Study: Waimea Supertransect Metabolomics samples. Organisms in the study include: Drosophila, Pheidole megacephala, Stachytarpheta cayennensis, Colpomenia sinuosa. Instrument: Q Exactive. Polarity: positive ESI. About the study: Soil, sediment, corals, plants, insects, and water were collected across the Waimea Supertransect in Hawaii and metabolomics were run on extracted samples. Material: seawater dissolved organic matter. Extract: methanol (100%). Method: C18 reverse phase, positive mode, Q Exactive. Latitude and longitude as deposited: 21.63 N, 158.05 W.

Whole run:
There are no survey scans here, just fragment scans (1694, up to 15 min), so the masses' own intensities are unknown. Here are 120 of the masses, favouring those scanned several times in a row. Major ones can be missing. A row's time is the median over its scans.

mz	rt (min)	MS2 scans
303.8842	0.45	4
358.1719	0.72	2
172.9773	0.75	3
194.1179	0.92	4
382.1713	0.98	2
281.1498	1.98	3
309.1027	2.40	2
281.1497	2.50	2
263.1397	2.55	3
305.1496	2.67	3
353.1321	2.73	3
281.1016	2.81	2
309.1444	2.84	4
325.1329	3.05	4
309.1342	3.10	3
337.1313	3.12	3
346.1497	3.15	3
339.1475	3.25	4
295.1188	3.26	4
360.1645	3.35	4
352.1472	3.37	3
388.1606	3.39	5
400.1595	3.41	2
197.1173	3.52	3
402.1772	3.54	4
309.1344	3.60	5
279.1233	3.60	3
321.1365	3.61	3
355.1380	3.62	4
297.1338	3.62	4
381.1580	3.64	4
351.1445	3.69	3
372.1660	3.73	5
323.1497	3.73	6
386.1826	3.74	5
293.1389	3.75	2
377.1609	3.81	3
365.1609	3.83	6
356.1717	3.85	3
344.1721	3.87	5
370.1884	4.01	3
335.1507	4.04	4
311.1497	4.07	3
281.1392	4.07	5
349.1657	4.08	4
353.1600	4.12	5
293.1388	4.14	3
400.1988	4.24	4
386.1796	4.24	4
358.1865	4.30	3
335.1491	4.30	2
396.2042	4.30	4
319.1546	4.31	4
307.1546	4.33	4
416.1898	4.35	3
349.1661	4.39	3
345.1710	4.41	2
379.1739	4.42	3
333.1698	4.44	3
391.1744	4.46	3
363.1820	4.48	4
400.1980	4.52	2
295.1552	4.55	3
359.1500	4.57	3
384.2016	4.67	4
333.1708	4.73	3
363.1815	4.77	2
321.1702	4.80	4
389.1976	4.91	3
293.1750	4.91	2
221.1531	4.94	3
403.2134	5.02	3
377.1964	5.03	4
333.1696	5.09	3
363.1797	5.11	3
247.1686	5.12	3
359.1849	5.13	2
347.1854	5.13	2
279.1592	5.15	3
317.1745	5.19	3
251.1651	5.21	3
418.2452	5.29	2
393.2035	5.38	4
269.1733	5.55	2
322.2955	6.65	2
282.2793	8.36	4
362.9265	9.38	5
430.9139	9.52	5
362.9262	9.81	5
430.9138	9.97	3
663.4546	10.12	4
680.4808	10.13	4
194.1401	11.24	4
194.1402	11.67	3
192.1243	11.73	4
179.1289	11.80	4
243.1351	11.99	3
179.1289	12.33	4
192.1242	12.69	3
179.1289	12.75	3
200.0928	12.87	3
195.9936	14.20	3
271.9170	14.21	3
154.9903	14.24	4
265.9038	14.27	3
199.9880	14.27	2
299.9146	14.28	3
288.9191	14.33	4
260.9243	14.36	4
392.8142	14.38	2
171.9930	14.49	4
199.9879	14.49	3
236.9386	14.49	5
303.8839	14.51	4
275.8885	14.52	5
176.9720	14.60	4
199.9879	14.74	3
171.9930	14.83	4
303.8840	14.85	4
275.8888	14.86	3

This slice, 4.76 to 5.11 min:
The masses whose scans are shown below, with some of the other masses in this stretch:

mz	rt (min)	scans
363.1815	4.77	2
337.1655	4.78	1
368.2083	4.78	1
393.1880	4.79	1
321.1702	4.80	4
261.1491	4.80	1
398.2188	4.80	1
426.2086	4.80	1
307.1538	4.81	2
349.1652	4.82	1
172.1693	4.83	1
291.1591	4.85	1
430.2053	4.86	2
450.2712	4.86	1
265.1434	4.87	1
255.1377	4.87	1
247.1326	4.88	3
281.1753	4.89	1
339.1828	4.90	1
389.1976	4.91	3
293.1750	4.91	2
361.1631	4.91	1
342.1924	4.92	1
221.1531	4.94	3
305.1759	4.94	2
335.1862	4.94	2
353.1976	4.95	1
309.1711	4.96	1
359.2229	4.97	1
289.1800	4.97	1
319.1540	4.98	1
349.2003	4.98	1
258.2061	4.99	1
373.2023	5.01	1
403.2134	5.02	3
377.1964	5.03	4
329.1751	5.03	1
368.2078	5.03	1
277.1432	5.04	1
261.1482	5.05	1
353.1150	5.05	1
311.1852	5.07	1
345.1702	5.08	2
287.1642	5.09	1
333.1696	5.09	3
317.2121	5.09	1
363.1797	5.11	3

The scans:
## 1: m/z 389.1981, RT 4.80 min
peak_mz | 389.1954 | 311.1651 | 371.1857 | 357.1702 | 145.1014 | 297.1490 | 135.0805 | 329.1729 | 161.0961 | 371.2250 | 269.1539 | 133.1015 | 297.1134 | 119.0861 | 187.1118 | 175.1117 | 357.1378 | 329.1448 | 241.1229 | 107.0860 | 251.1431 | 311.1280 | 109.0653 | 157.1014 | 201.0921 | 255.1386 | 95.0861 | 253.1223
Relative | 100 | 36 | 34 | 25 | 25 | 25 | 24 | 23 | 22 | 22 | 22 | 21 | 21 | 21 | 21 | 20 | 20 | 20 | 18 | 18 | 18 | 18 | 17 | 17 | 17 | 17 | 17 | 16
C22H29O6+; most likely C22H28O6 as [M+H]+. No structure assigned. A better scan would help confirm this. Estimated probability 0.70.
Fragment ions: 389.1954 = C22H29O6+ precursor; 371.1857 = C22H27O5+; 357.1702 = C21H25O5+; 311.1651 = C20H23O3+; 311.1280 = C19H19O4+; 297.1490 = C19H21O3+; 269.1539 = C18H21O2+; 255.1386 = C17H19O2+; 253.1223 = C17H17O2+; 251.1431 = C18H19O+; 241.1229 = C16H17O2+; 201.0921 = C13H13O2+; 187.1118 = C13H15O+; 175.1117 = C12H15O+; 161.0961 = C11H13O+; 157.1014 = C12H13+; 145.1014 = C11H13+; 135.0805 = C9H11O+; 133.1015 = C10H13+; 119.0861 = C9H11+; 109.0653 = C7H9O+; 107.0860 = C8H11+; 95.0861 = C7H11+

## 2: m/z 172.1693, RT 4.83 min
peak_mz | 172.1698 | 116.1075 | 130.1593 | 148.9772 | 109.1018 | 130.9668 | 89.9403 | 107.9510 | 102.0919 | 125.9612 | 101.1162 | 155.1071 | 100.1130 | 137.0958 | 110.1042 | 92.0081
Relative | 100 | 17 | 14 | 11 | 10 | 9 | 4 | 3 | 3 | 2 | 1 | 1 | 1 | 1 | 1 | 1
C10H22NO+; most likely C10H21NO as [M+H]+. No structure assigned. Estimated probability 0.96.
Fragment ions: 172.1698 = C10H22NO+ precursor; 130.1593 = C8H20N+; 116.1075 = C6H14NO+; 109.1018 = C8H13+; 102.0919 = C5H12NO+; 100.1130 = C6H14N+
Possible structures for C10H21NO [M+H]+ (probability): 0.12 N,N-Dibutylacetamide, CCCCN(CCCC)C(C)=O; 0.88 other

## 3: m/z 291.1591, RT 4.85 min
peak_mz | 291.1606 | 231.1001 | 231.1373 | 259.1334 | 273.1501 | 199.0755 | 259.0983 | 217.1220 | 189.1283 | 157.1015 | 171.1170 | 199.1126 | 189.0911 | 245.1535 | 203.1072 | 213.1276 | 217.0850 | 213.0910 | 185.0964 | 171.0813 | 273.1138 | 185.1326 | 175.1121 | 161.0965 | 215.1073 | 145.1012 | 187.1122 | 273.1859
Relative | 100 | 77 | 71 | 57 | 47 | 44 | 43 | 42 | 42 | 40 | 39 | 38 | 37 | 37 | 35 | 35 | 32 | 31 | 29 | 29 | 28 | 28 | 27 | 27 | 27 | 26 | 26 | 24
Composition C17H23O4+; not identified further. Estimated probability 1.00.
Fragment ions: 291.1606 = C17H23O4+ precursor; 273.1501 = C17H21O3+; 259.1334 = C16H19O3+; 245.1535 = C16H21O2+; 215.1073 = C14H15O2+; 213.1276 = C15H17O+; 213.0910 = C14H13O2+; 203.1072 = C13H15O2+; 199.1126 = C14H15O+; 189.1283 = C13H17O+; 189.0911 = C12H13O2+; 187.1122 = C13H15O+; 185.1326 = C14H17+; 185.0964 = C13H13O+; 175.1121 = C12H15O+; 171.1170 = C13H15+; 171.0813 = C12H11O+; 161.0965 = C11H13O+; 157.1015 = C12H13+; 145.1012 = C11H13+

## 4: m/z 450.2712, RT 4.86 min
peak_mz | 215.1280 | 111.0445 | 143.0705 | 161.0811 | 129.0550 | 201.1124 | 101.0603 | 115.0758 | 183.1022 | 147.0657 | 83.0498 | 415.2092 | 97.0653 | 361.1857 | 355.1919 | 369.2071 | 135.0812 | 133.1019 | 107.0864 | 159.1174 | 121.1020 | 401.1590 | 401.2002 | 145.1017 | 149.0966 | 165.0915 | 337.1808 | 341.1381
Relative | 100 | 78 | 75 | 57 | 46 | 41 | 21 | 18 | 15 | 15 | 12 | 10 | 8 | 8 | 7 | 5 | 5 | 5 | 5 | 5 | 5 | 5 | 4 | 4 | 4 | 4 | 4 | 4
C21H40NO9+; most likely C21H36O9 as [M+NH4]+. No structure assigned. Estimated probability 0.96.
Fragment ions: 361.1857 = C17H29O8+; 215.1280 = C11H19O4+; 201.1124 = C10H17O4+; 183.1022 = C10H15O3+; 165.0915 = C10H13O2+; 161.0811 = C7H13O4+; 159.1174 = C12H15+; 149.0966 = C10H13O+; 147.0657 = C6H11O4+; 145.1017 = C11H13+; 143.0705 = C7H11O3+; 135.0812 = C9H11O+; 133.1019 = C10H13+; 129.0550 = C6H9O3+; 121.1020 = C9H13+; 115.0758 = C6H11O2+; 111.0445 = C6H7O2+; 107.0864 = C8H11+; 101.0603 = C5H9O2+; 97.0653 = C6H9O+; 83.0498 = C5H7O+

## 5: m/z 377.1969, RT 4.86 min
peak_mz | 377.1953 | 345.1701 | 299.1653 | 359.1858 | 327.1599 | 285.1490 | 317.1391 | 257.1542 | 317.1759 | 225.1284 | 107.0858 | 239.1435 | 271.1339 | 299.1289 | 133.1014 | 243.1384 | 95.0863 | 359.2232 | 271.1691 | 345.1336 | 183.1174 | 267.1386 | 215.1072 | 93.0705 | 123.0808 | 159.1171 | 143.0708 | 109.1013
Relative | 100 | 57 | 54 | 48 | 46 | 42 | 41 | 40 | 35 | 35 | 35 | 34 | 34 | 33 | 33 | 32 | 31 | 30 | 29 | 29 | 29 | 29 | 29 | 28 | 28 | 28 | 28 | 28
C21H29O6+; most likely C21H28O6 as [M+H]+. No structure assigned. Estimated probability 0.82. Likely class: Prenol lipids.
Fragment ions: 377.1953 = C21H29O6+ precursor; 359.1858 = C21H27O5+; 345.1701 = C20H25O5+; 327.1599 = C20H23O4+; 317.1759 = C19H25O4+; 317.1391 = C18H21O5+; 299.1653 = C19H23O3+; 299.1289 = C18H19O4+; 285.1490 = C18H21O3+; 271.1691 = C18H23O2+; 271.1339 = C17H19O3+; 267.1386 = C18H19O2+; 257.1542 = C17H21O2+; 243.1384 = C16H19O2+; 239.1435 = C17H19O+; 225.1284 = C16H17O+; 215.1072 = C14H15O2+; 183.1174 = C14H15+; 159.1171 = C12H15+; 143.0708 = C7H11O3+; 133.1014 = C10H13+; 123.0808 = C8H11O+; 109.1013 = C8H13+; 107.0858 = C8H11+; 95.0863 = C7H11+; 93.0705 = C7H9+

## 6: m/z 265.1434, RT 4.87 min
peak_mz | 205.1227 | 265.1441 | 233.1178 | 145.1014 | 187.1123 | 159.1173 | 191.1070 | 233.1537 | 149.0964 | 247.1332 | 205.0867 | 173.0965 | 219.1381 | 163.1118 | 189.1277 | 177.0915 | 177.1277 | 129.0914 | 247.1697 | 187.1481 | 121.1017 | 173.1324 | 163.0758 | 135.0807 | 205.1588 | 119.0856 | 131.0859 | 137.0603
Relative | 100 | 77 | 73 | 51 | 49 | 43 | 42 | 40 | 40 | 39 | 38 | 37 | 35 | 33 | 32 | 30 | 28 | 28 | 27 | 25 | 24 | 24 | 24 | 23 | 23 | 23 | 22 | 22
Composition C15H21O4+; not identified further. Estimated probability 1.00.
Fragment ions: 265.1441 = C15H21O4+ precursor; 247.1332 = C15H19O3+; 233.1178 = C14H17O3+; 219.1381 = C14H19O2+; 205.1227 = C13H17O2+; 205.0867 = C12H13O3+; 191.1070 = C12H15O2+; 189.1277 = C13H17O+; 187.1481 = C14H19+; 187.1123 = C13H15O+; 177.1277 = C12H17O+; 177.0915 = C11H13O2+; 173.1324 = C13H17+; 173.0965 = C12H13O+; 163.1118 = C11H15O+; 163.0758 = C10H11O2+; 159.1173 = C12H15+; 149.0964 = C10H13O+; 145.1014 = C11H13+; 137.0603 = C8H9O2+; 135.0807 = C9H11O+; 131.0859 = C10H11+; 129.0914 = C7H13O2+; 121.1017 = C9H13+; 119.0856 = C9H11+

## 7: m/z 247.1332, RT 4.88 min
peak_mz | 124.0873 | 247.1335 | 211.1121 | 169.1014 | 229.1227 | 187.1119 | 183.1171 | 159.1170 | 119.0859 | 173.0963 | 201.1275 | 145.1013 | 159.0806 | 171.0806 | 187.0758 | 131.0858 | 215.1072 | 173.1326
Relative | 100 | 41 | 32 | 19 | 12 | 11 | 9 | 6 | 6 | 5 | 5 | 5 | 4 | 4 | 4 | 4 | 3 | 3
Composition C15H19O3+; not identified further.

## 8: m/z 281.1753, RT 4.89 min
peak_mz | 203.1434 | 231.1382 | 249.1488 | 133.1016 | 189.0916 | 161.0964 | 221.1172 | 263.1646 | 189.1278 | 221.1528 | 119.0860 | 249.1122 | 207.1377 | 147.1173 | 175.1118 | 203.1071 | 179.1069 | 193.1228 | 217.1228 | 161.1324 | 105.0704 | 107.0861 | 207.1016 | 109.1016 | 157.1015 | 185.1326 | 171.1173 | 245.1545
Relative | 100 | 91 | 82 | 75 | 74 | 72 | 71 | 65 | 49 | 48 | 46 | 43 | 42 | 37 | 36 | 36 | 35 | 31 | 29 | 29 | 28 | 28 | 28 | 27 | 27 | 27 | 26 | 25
Composition C16H25O4+; not identified further. Estimated probability 1.00.
Fragment ions: 263.1646 = C16H23O3+; 249.1488 = C15H21O3+; 245.1545 = C16H21O2+; 231.1382 = C15H19O2+; 221.1172 = C13H17O3+; 217.1228 = C14H17O2+; 207.1377 = C13H19O2+; 207.1016 = C12H15O3+; 203.1434 = C14H19O+; 203.1071 = C13H15O2+; 193.1228 = C12H17O2+; 189.1278 = C13H17O+; 185.1326 = C14H17+; 179.1069 = C11H15O2+; 175.1118 = C12H15O+; 171.1173 = C13H15+; 161.1324 = C12H17+; 161.0964 = C11H13O+; 147.1173 = C11H15+; 133.1016 = C10H13+; 119.0860 = C9H11+; 109.1016 = C8H13+; 107.0861 = C8H11+; 105.0704 = C8H9+

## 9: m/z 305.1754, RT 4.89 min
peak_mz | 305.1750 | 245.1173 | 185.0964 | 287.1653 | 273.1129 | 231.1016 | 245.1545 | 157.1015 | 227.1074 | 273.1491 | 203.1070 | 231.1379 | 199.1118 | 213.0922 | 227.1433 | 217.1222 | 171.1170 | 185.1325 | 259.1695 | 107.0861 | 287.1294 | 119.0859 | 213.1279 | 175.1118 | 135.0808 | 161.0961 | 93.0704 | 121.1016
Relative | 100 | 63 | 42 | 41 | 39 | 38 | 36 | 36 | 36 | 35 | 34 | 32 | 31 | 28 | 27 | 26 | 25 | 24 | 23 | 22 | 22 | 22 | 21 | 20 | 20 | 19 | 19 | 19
Composition C18H25O4+; not identified further. Estimated probability 0.99.
Fragment ions: 305.1750 = C18H25O4+ precursor; 287.1653 = C18H23O3+; 273.1491 = C17H21O3+; 259.1695 = C17H23O2+; 245.1545 = C16H21O2+; 245.1173 = C15H17O3+; 231.1379 = C15H19O2+; 231.1016 = C14H15O3+; 227.1433 = C16H19O+; 227.1074 = C15H15O2+; 217.1222 = C14H17O2+; 213.1279 = C15H17O+; 203.1070 = C13H15O2+; 199.1118 = C14H15O+; 185.1325 = C14H17+; 185.0964 = C13H13O+; 175.1118 = C12H15O+; 171.1170 = C13H15+; 161.0961 = C11H13O+; 157.1015 = C12H13+; 135.0808 = C9H11O+; 121.1016 = C9H13+; 119.0859 = C9H11+; 107.0861 = C8H11+; 93.0704 = C7H9+

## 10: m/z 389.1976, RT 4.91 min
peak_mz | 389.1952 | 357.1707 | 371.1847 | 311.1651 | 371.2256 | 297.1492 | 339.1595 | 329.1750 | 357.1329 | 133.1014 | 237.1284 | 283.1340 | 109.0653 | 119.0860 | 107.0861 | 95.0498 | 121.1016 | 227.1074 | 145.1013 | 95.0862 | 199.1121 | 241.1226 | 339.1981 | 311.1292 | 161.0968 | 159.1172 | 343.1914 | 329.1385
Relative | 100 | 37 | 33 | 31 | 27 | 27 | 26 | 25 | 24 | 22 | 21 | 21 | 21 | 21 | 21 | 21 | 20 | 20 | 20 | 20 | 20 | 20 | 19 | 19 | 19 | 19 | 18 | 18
Ion formula probably C22H29O6+. Estimated probability 0.58.
Fragment ions: 389.1952 = C22H29O6+ precursor; 357.1707 = C21H25O5+; 343.1914 = C21H27O4+; 339.1595 = C21H23O4+; 329.1750 = C20H25O4+; 329.1385 = C19H21O5+; 311.1651 = C20H23O3+; 311.1292 = C19H19O4+; 297.1492 = C19H21O3+; 283.1340 = C18H19O3+; 241.1226 = C16H17O2+; 237.1284 = C17H17O+; 227.1074 = C15H15O2+; 199.1121 = C14H15O+; 161.0968 = C11H13O+; 159.1172 = C12H15+; 145.1013 = C11H13+; 133.1014 = C10H13+; 121.1016 = C9H13+; 119.0860 = C9H11+; 109.0653 = C7H9O+; 107.0861 = C8H11+; 95.0862 = C7H11+; 95.0498 = C6H7O+

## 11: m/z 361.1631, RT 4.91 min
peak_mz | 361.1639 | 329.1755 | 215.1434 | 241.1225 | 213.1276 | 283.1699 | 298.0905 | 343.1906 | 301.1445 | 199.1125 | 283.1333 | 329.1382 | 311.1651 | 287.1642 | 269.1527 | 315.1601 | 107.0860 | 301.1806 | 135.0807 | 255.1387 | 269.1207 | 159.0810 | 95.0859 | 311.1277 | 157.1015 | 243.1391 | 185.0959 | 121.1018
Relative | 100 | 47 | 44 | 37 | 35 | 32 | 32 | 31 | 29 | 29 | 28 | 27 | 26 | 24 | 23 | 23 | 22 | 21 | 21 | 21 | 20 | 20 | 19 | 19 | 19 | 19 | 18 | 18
Composition C20H25O6+; not identified further. Estimated probability 1.00.
Fragment ions: 361.1639 = C20H25O6+ precursor; 329.1382 = C19H21O5+; 315.1601 = C19H23O4+; 311.1277 = C19H19O4+; 301.1445 = C18H21O4+; 287.1642 = C18H23O3+; 283.1699 = C19H23O2+; 283.1333 = C18H19O3+; 255.1387 = C17H19O2+; 243.1391 = C16H19O2+; 241.1225 = C16H17O2+; 215.1434 = C15H19O+; 213.1276 = C15H17O+; 199.1125 = C14H15O+; 185.0959 = C13H13O+; 159.0810 = C11H11O+; 157.1015 = C12H13+; 135.0807 = C9H11O+; 121.1018 = C9H13+; 107.0860 = C8H11+; 95.0859 = C7H11+

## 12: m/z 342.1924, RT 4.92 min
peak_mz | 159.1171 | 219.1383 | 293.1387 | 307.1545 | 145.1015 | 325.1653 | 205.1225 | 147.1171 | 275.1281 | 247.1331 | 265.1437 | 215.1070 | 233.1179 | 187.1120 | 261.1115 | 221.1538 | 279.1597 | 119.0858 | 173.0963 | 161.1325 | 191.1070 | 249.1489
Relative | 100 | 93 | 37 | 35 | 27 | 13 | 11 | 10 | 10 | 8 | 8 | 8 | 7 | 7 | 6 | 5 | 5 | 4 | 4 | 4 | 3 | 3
C17H28NO6+; most likely C17H24O6 as [M+NH4]+. No structure assigned. Estimated probability 0.95.
Fragment ions: 325.1653 = C17H25O6+; 307.1545 = C17H23O5+; 293.1387 = C16H21O5+; 279.1597 = C16H23O4+; 275.1281 = C16H19O4+; 265.1437 = C15H21O4+; 247.1331 = C15H19O3+; 233.1179 = C14H17O3+; 221.1538 = C14H21O2+; 219.1383 = C14H19O2+; 215.1070 = C14H15O2+; 205.1225 = C13H17O2+; 187.1120 = C13H15O+; 159.1171 = C12H15+; 147.1171 = C11H15+; 145.1015 = C11H13+; 119.0858 = C9H11+

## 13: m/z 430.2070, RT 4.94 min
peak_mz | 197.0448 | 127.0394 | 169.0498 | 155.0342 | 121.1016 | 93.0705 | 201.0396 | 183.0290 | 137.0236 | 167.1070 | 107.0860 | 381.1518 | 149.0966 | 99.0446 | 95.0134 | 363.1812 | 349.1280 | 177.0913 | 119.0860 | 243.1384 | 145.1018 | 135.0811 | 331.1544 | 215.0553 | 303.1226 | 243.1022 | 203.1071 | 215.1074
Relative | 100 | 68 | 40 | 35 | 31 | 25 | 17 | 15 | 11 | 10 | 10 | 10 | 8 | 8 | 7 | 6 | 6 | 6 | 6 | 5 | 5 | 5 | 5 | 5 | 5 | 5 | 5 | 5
C20H32NO9+; most likely C20H28O9 as [M+NH4]+. No structure assigned. Estimated probability 0.73.
Fragment ions: 349.1280 = C18H21O7+; 331.1544 = C19H23O5+; 303.1226 = C17H19O5+; 215.1074 = C14H15O2+; 215.0553 = C9H11O6+; 203.1071 = C13H15O2+; 201.0396 = C8H9O6+; 197.0448 = C9H9O5+; 183.0290 = C8H7O5+; 177.0913 = C11H13O2+; 169.0498 = C8H9O4+; 167.1070 = C10H15O2+; 155.0342 = C7H7O4+; 149.0966 = C10H13O+; 145.1018 = C11H13+; 137.0236 = C7H5O3+; 135.0811 = C9H11O+; 127.0394 = C6H7O3+; 121.1016 = C9H13+; 119.0860 = C9H11+; 107.0860 = C8H11+; 99.0446 = C5H7O2+; 95.0134 = C5H3O2+; 93.0705 = C7H9+

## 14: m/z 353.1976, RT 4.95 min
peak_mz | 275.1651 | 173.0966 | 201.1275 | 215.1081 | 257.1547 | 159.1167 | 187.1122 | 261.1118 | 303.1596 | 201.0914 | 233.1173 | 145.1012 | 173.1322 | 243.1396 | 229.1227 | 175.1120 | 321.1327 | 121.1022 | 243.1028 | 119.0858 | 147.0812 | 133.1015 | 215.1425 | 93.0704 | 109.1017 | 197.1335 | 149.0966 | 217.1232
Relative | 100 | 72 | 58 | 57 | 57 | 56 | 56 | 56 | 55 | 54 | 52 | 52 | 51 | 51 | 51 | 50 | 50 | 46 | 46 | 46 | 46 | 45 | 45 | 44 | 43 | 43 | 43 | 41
C19H29O6+; most likely C19H28O6 as [M+H]+. No structure assigned. Estimated probability 0.76.
Fragment ions: 303.1596 = C18H23O4+; 275.1651 = C17H23O3+; 257.1547 = C17H21O2+; 243.1396 = C16H19O2+; 233.1173 = C14H17O3+; 217.1232 = C14H17O2+; 201.1275 = C14H17O+; 187.1122 = C13H15O+; 175.1120 = C12H15O+; 173.0966 = C12H13O+; 159.1167 = C12H15+; 149.0966 = C10H13O+; 147.0812 = C10H11O+; 145.1012 = C11H13+; 133.1015 = C10H13+; 121.1022 = C9H13+; 119.0858 = C9H11+; 109.1017 = C8H13+; 93.0704 = C7H9+

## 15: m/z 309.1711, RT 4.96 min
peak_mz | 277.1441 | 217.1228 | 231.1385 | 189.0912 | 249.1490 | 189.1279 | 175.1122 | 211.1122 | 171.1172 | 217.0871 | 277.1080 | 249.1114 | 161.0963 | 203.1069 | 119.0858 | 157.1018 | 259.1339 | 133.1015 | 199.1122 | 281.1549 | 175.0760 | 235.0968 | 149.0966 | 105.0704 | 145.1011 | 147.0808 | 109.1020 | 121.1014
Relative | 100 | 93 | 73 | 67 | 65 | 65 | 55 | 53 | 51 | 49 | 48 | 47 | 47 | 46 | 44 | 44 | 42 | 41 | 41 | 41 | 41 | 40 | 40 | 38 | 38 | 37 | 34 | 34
Composition C17H25O5+; not identified further. Estimated probability 1.00.
Fragment ions: 277.1441 = C16H21O4+; 259.1339 = C16H19O3+; 249.1490 = C15H21O3+; 235.0968 = C13H15O4+; 231.1385 = C15H19O2+; 217.1228 = C14H17O2+; 211.1122 = C15H15O+; 203.1069 = C13H15O2+; 199.1122 = C14H15O+; 189.1279 = C13H17O+; 189.0912 = C12H13O2+; 175.1122 = C12H15O+; 175.0760 = C11H11O2+; 171.1172 = C13H15+; 161.0963 = C11H13O+; 157.1018 = C12H13+; 149.0966 = C10H13O+; 147.0808 = C10H11O+; 145.1011 = C11H13+; 133.1015 = C10H13+; 121.1014 = C9H13+; 119.0858 = C9H11+; 109.1020 = C8H13+; 105.0704 = C8H9+

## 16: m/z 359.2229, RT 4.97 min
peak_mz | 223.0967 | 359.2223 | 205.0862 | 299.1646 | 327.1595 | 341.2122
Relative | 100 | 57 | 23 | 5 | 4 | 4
Composition C22H31O4+; not identified further. Estimated probability 1.00.
Fragment ions: 359.2223 = C22H31O4+ precursor; 341.2122 = C22H29O3+; 299.1646 = C19H23O3+; 223.0967 = C12H15O4+; 205.0862 = C12H13O3+

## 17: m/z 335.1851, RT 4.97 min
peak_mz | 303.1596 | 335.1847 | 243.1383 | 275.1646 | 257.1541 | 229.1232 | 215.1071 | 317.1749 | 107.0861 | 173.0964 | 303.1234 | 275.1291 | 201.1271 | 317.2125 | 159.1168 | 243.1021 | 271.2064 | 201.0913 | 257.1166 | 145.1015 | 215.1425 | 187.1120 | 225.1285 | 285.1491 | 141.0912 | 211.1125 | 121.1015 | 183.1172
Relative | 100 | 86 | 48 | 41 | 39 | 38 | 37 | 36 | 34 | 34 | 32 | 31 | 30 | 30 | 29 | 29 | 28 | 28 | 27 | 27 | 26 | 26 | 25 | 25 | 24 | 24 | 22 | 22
Composition C19H27O5+; not identified further. Estimated probability 1.00.
Fragment ions: 335.1847 = C19H27O5+ precursor; 317.1749 = C19H25O4+; 303.1596 = C18H23O4+; 285.1491 = C18H21O3+; 275.1646 = C17H23O3+; 275.1291 = C16H19O4+; 257.1541 = C17H21O2+; 243.1383 = C16H19O2+; 229.1232 = C15H17O2+; 225.1285 = C16H17O+; 215.1071 = C14H15O2+; 201.1271 = C14H17O+; 201.0913 = C13H13O2+; 187.1120 = C13H15O+; 183.1172 = C14H15+; 173.0964 = C12H13O+; 159.1168 = C12H15+; 145.1015 = C11H13+; 141.0912 = C8H13O2+; 121.1015 = C9H13+; 107.0861 = C8H11+

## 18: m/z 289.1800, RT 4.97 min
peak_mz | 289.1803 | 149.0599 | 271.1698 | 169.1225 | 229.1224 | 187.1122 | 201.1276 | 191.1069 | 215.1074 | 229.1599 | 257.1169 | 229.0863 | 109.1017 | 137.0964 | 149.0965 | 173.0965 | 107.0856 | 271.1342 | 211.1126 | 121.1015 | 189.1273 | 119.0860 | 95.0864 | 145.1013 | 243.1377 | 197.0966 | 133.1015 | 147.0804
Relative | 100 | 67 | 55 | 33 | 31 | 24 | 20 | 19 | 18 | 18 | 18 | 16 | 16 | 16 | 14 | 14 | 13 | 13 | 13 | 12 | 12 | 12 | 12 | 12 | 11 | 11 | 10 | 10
Composition C18H25O3+; not identified further. Estimated probability 0.99.
Fragment ions: 289.1803 = C18H25O3+ precursor; 271.1698 = C18H23O2+; 243.1377 = C16H19O2+; 229.1599 = C16H21O+; 229.1224 = C15H17O2+; 215.1074 = C14H15O2+; 211.1126 = C15H15O+; 201.1276 = C14H17O+; 191.1069 = C12H15O2+; 189.1273 = C13H17O+; 187.1122 = C13H15O+; 173.0965 = C12H13O+; 169.1225 = C10H17O2+; 149.0965 = C10H13O+; 149.0599 = C9H9O2+; 147.0804 = C10H11O+; 145.1013 = C11H13+; 137.0964 = C9H13O+; 133.1015 = C10H13+; 121.1015 = C9H13+; 119.0860 = C9H11+; 109.1017 = C8H13+; 107.0856 = C8H11+; 95.0864 = C7H11+

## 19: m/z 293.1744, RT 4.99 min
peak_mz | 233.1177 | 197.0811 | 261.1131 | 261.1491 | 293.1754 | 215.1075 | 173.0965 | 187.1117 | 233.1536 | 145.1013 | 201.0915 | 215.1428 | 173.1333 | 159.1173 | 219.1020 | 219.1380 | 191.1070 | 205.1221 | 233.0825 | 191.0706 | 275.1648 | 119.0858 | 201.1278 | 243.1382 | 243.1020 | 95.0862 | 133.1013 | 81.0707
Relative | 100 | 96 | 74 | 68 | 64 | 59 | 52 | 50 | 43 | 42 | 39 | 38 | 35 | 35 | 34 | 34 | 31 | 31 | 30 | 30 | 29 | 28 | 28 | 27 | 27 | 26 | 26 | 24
Composition C17H25O4+; not identified further. Estimated probability 1.00.
Fragment ions: 293.1754 = C17H25O4+ precursor; 275.1648 = C17H23O3+; 261.1491 = C16H21O3+; 243.1382 = C16H19O2+; 233.1536 = C15H21O2+; 233.1177 = C14H17O3+; 219.1380 = C14H19O2+; 219.1020 = C13H15O3+; 215.1428 = C15H19O+; 215.1075 = C14H15O2+; 205.1221 = C13H17O2+; 201.1278 = C14H17O+; 197.0811 = C10H13O4+; 191.1070 = C12H15O2+; 191.0706 = C11H11O3+; 187.1117 = C13H15O+; 173.1333 = C13H17+; 173.0965 = C12H13O+; 159.1173 = C12H15+; 145.1013 = C11H13+; 133.1013 = C10H13+; 119.0858 = C9H11+; 95.0862 = C7H11+; 81.0707 = C6H9+

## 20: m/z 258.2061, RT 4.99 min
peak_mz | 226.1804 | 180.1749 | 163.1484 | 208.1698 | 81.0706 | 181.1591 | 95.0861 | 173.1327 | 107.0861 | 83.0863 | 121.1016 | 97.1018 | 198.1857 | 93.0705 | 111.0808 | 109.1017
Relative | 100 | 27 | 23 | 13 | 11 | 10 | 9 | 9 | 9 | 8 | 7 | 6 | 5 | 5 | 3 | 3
C14H28NO3+; most likely C14H27NO3 as [M+H]+. No structure assigned. Estimated probability 0.99. Likely class: Fatty Acyls.
Fragment ions: 226.1804 = C13H24NO2+; 208.1698 = C13H22NO+; 198.1857 = C12H24NO+; 181.1591 = C12H21O+; 180.1749 = C12H22N+; 173.1327 = C13H17+; 163.1484 = C12H19+; 121.1016 = C9H13+; 107.0861 = C8H11+; 97.1018 = C7H13+; 95.0861 = C7H11+; 93.0705 = C7H9+; 83.0863 = C6H11+; 81.0706 = C6H9+
Possible structures for C14H27NO3 [M+H]+ (probability): 0.09 COC(=O)CCCCCCCCCCCC(N)=O (in silico); 0.03 14-amino-14-oxotetradecanoic acid, NC(=O)CCCCCCCCCCCCC(=O)O (in silico); 0.88 other

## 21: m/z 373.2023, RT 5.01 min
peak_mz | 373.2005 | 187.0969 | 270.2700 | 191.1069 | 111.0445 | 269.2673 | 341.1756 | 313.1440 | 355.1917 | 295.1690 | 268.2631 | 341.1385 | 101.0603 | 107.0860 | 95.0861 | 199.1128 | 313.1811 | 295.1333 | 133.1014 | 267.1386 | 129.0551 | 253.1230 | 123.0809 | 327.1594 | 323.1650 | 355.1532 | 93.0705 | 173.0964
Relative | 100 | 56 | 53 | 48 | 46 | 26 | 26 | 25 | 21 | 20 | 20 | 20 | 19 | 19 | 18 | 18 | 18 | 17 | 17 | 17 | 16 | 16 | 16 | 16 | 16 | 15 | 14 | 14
Composition C22H29O5+; not identified further. Estimated probability 1.00.
Fragment ions: 373.2005 = C22H29O5+ precursor; 355.1917 = C22H27O4+; 341.1756 = C21H25O4+; 327.1594 = C20H23O4+; 323.1650 = C21H23O3+; 313.1811 = C20H25O3+; 313.1440 = C19H21O4+; 295.1690 = C20H23O2+; 295.1333 = C19H19O3+; 267.1386 = C18H19O2+; 253.1230 = C17H17O2+; 199.1128 = C14H15O+; 191.1069 = C12H15O2+; 187.0969 = C9H15O4+; 173.0964 = C12H13O+; 133.1014 = C10H13+; 129.0551 = C6H9O3+; 123.0809 = C8H11O+; 111.0445 = C6H7O2+; 107.0860 = C8H11+; 101.0603 = C5H9O2+; 95.0861 = C7H11+; 93.0705 = C7H9+

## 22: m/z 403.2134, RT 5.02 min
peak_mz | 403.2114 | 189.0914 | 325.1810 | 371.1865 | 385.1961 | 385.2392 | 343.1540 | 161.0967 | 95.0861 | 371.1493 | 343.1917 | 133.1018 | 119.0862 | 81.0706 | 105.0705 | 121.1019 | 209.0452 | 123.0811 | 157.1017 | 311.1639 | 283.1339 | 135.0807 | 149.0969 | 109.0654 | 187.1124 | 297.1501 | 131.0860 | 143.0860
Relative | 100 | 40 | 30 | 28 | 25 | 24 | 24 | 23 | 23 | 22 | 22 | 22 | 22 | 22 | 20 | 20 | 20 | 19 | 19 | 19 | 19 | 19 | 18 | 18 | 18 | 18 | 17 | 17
Composition C23H31O6+; not identified further. A better scan would help confirm this. Estimated probability 0.97.
Fragment ions: 403.2114 = C23H31O6+ precursor; 371.1865 = C22H27O5+; 343.1917 = C21H27O4+; 343.1540 = C20H23O5+; 325.1810 = C21H25O3+; 311.1639 = C20H23O3+; 297.1501 = C19H21O3+; 283.1339 = C18H19O3+; 209.0452 = C10H9O5+; 189.0914 = C12H13O2+; 187.1124 = C13H15O+; 161.0967 = C11H13O+; 157.1017 = C12H13+; 149.0969 = C10H13O+; 143.0860 = C11H11+; 135.0807 = C9H11O+; 133.1018 = C10H13+; 131.0860 = C10H11+; 123.0811 = C8H11O+; 121.1019 = C9H13+; 119.0862 = C9H11+; 109.0654 = C7H9O+; 105.0705 = C8H9+; 95.0861 = C7H11+; 81.0706 = C6H9+

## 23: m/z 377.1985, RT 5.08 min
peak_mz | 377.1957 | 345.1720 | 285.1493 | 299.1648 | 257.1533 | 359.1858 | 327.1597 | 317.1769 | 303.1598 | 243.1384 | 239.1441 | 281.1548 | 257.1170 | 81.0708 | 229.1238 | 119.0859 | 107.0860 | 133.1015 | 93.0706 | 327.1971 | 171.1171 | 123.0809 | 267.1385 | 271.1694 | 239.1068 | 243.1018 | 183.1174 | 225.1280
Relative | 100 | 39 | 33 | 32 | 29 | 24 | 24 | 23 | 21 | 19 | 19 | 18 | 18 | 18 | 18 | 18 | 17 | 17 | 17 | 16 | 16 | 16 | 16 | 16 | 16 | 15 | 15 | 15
Ion formula probably C21H29O6+. Estimated probability 0.74.
Fragment ions: 377.1957 = C21H29O6+ precursor; 359.1858 = C21H27O5+; 345.1720 = C20H25O5+; 327.1597 = C20H23O4+; 317.1769 = C19H25O4+; 303.1598 = C18H23O4+; 299.1648 = C19H23O3+; 285.1493 = C18H21O3+; 281.1548 = C19H21O2+; 271.1694 = C18H23O2+; 267.1385 = C18H19O2+; 257.1533 = C17H21O2+; 257.1170 = C16H17O3+; 243.1384 = C16H19O2+; 243.1018 = C15H15O3+; 239.1441 = C17H19O+; 229.1238 = C15H17O2+; 225.1280 = C16H17O+; 183.1174 = C14H15+; 171.1171 = C13H15+; 133.1015 = C10H13+; 123.0809 = C8H11O+; 119.0859 = C9H11+; 107.0860 = C8H11+; 93.0706 = C7H9+; 81.0708 = C6H9+

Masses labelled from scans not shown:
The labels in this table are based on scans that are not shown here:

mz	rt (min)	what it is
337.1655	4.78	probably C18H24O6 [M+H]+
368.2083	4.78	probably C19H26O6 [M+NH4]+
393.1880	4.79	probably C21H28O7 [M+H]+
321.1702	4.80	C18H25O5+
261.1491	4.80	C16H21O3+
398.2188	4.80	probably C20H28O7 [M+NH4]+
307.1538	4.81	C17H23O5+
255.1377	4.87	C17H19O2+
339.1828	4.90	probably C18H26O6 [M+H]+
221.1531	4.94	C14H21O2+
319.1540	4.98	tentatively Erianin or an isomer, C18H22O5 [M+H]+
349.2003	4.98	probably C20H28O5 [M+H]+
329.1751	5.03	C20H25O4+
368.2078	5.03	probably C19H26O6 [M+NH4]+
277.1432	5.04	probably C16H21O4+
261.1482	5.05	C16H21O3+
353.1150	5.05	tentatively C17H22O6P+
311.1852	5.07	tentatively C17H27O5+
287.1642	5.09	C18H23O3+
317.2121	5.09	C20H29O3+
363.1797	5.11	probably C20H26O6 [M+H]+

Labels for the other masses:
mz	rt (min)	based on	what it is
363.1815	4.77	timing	probably [M+H-H2O]+ of the molecule that gives 398.2188 (C20H28O7)
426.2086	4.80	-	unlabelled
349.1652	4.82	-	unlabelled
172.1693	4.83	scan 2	probably C10H21NO [M+H]+
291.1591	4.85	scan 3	C17H23O4+
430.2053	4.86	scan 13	probably C20H28O9 [M+NH4]+
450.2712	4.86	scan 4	probably C21H36O9 [M+NH4]+
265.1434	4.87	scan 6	C15H21O4+
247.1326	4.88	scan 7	probably C15H19O3+
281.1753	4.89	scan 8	C16H25O4+
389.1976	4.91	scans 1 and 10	probably C22H28O6 [M+H]+
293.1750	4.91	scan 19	C17H25O4+
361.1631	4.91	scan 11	C20H25O6+
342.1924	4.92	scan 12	probably C17H24O6 [M+NH4]+
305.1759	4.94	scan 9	C18H25O4+
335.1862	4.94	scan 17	C19H27O5+
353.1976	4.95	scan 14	probably C19H28O6 [M+H]+
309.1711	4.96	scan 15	C17H25O5+
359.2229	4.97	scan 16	C22H31O4+
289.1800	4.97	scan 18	C18H25O3+
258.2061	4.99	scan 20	probably C14H27NO3 [M+H]+
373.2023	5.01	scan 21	C22H29O5+
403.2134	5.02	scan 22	probably C23H31O6+
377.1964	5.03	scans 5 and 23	probably C21H28O6 [M+H]+
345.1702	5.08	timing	probably [M+H-H2O]+ of the molecule that gives 363.1797 (C20H26O6)
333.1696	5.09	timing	probably [M+H-H2O]+ of the molecule that gives 368.2078 (C19H26O6)

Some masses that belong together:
- At 4.80 min, 2 masses probably come from one molecule, C20H28O7: 398.2188 [M+NH4]+ and 363.1815 [M+H-H2O]+.
- At 5.03 min, 2 masses probably come from one molecule, C19H26O6: 368.2078 [M+NH4]+ and 333.1696 [M+H-H2O]+.
- At 5.11 min, 2 masses probably come from one molecule, C20H26O6: 363.1797 [M+H]+ and 345.1702 [M+H-H2O]+.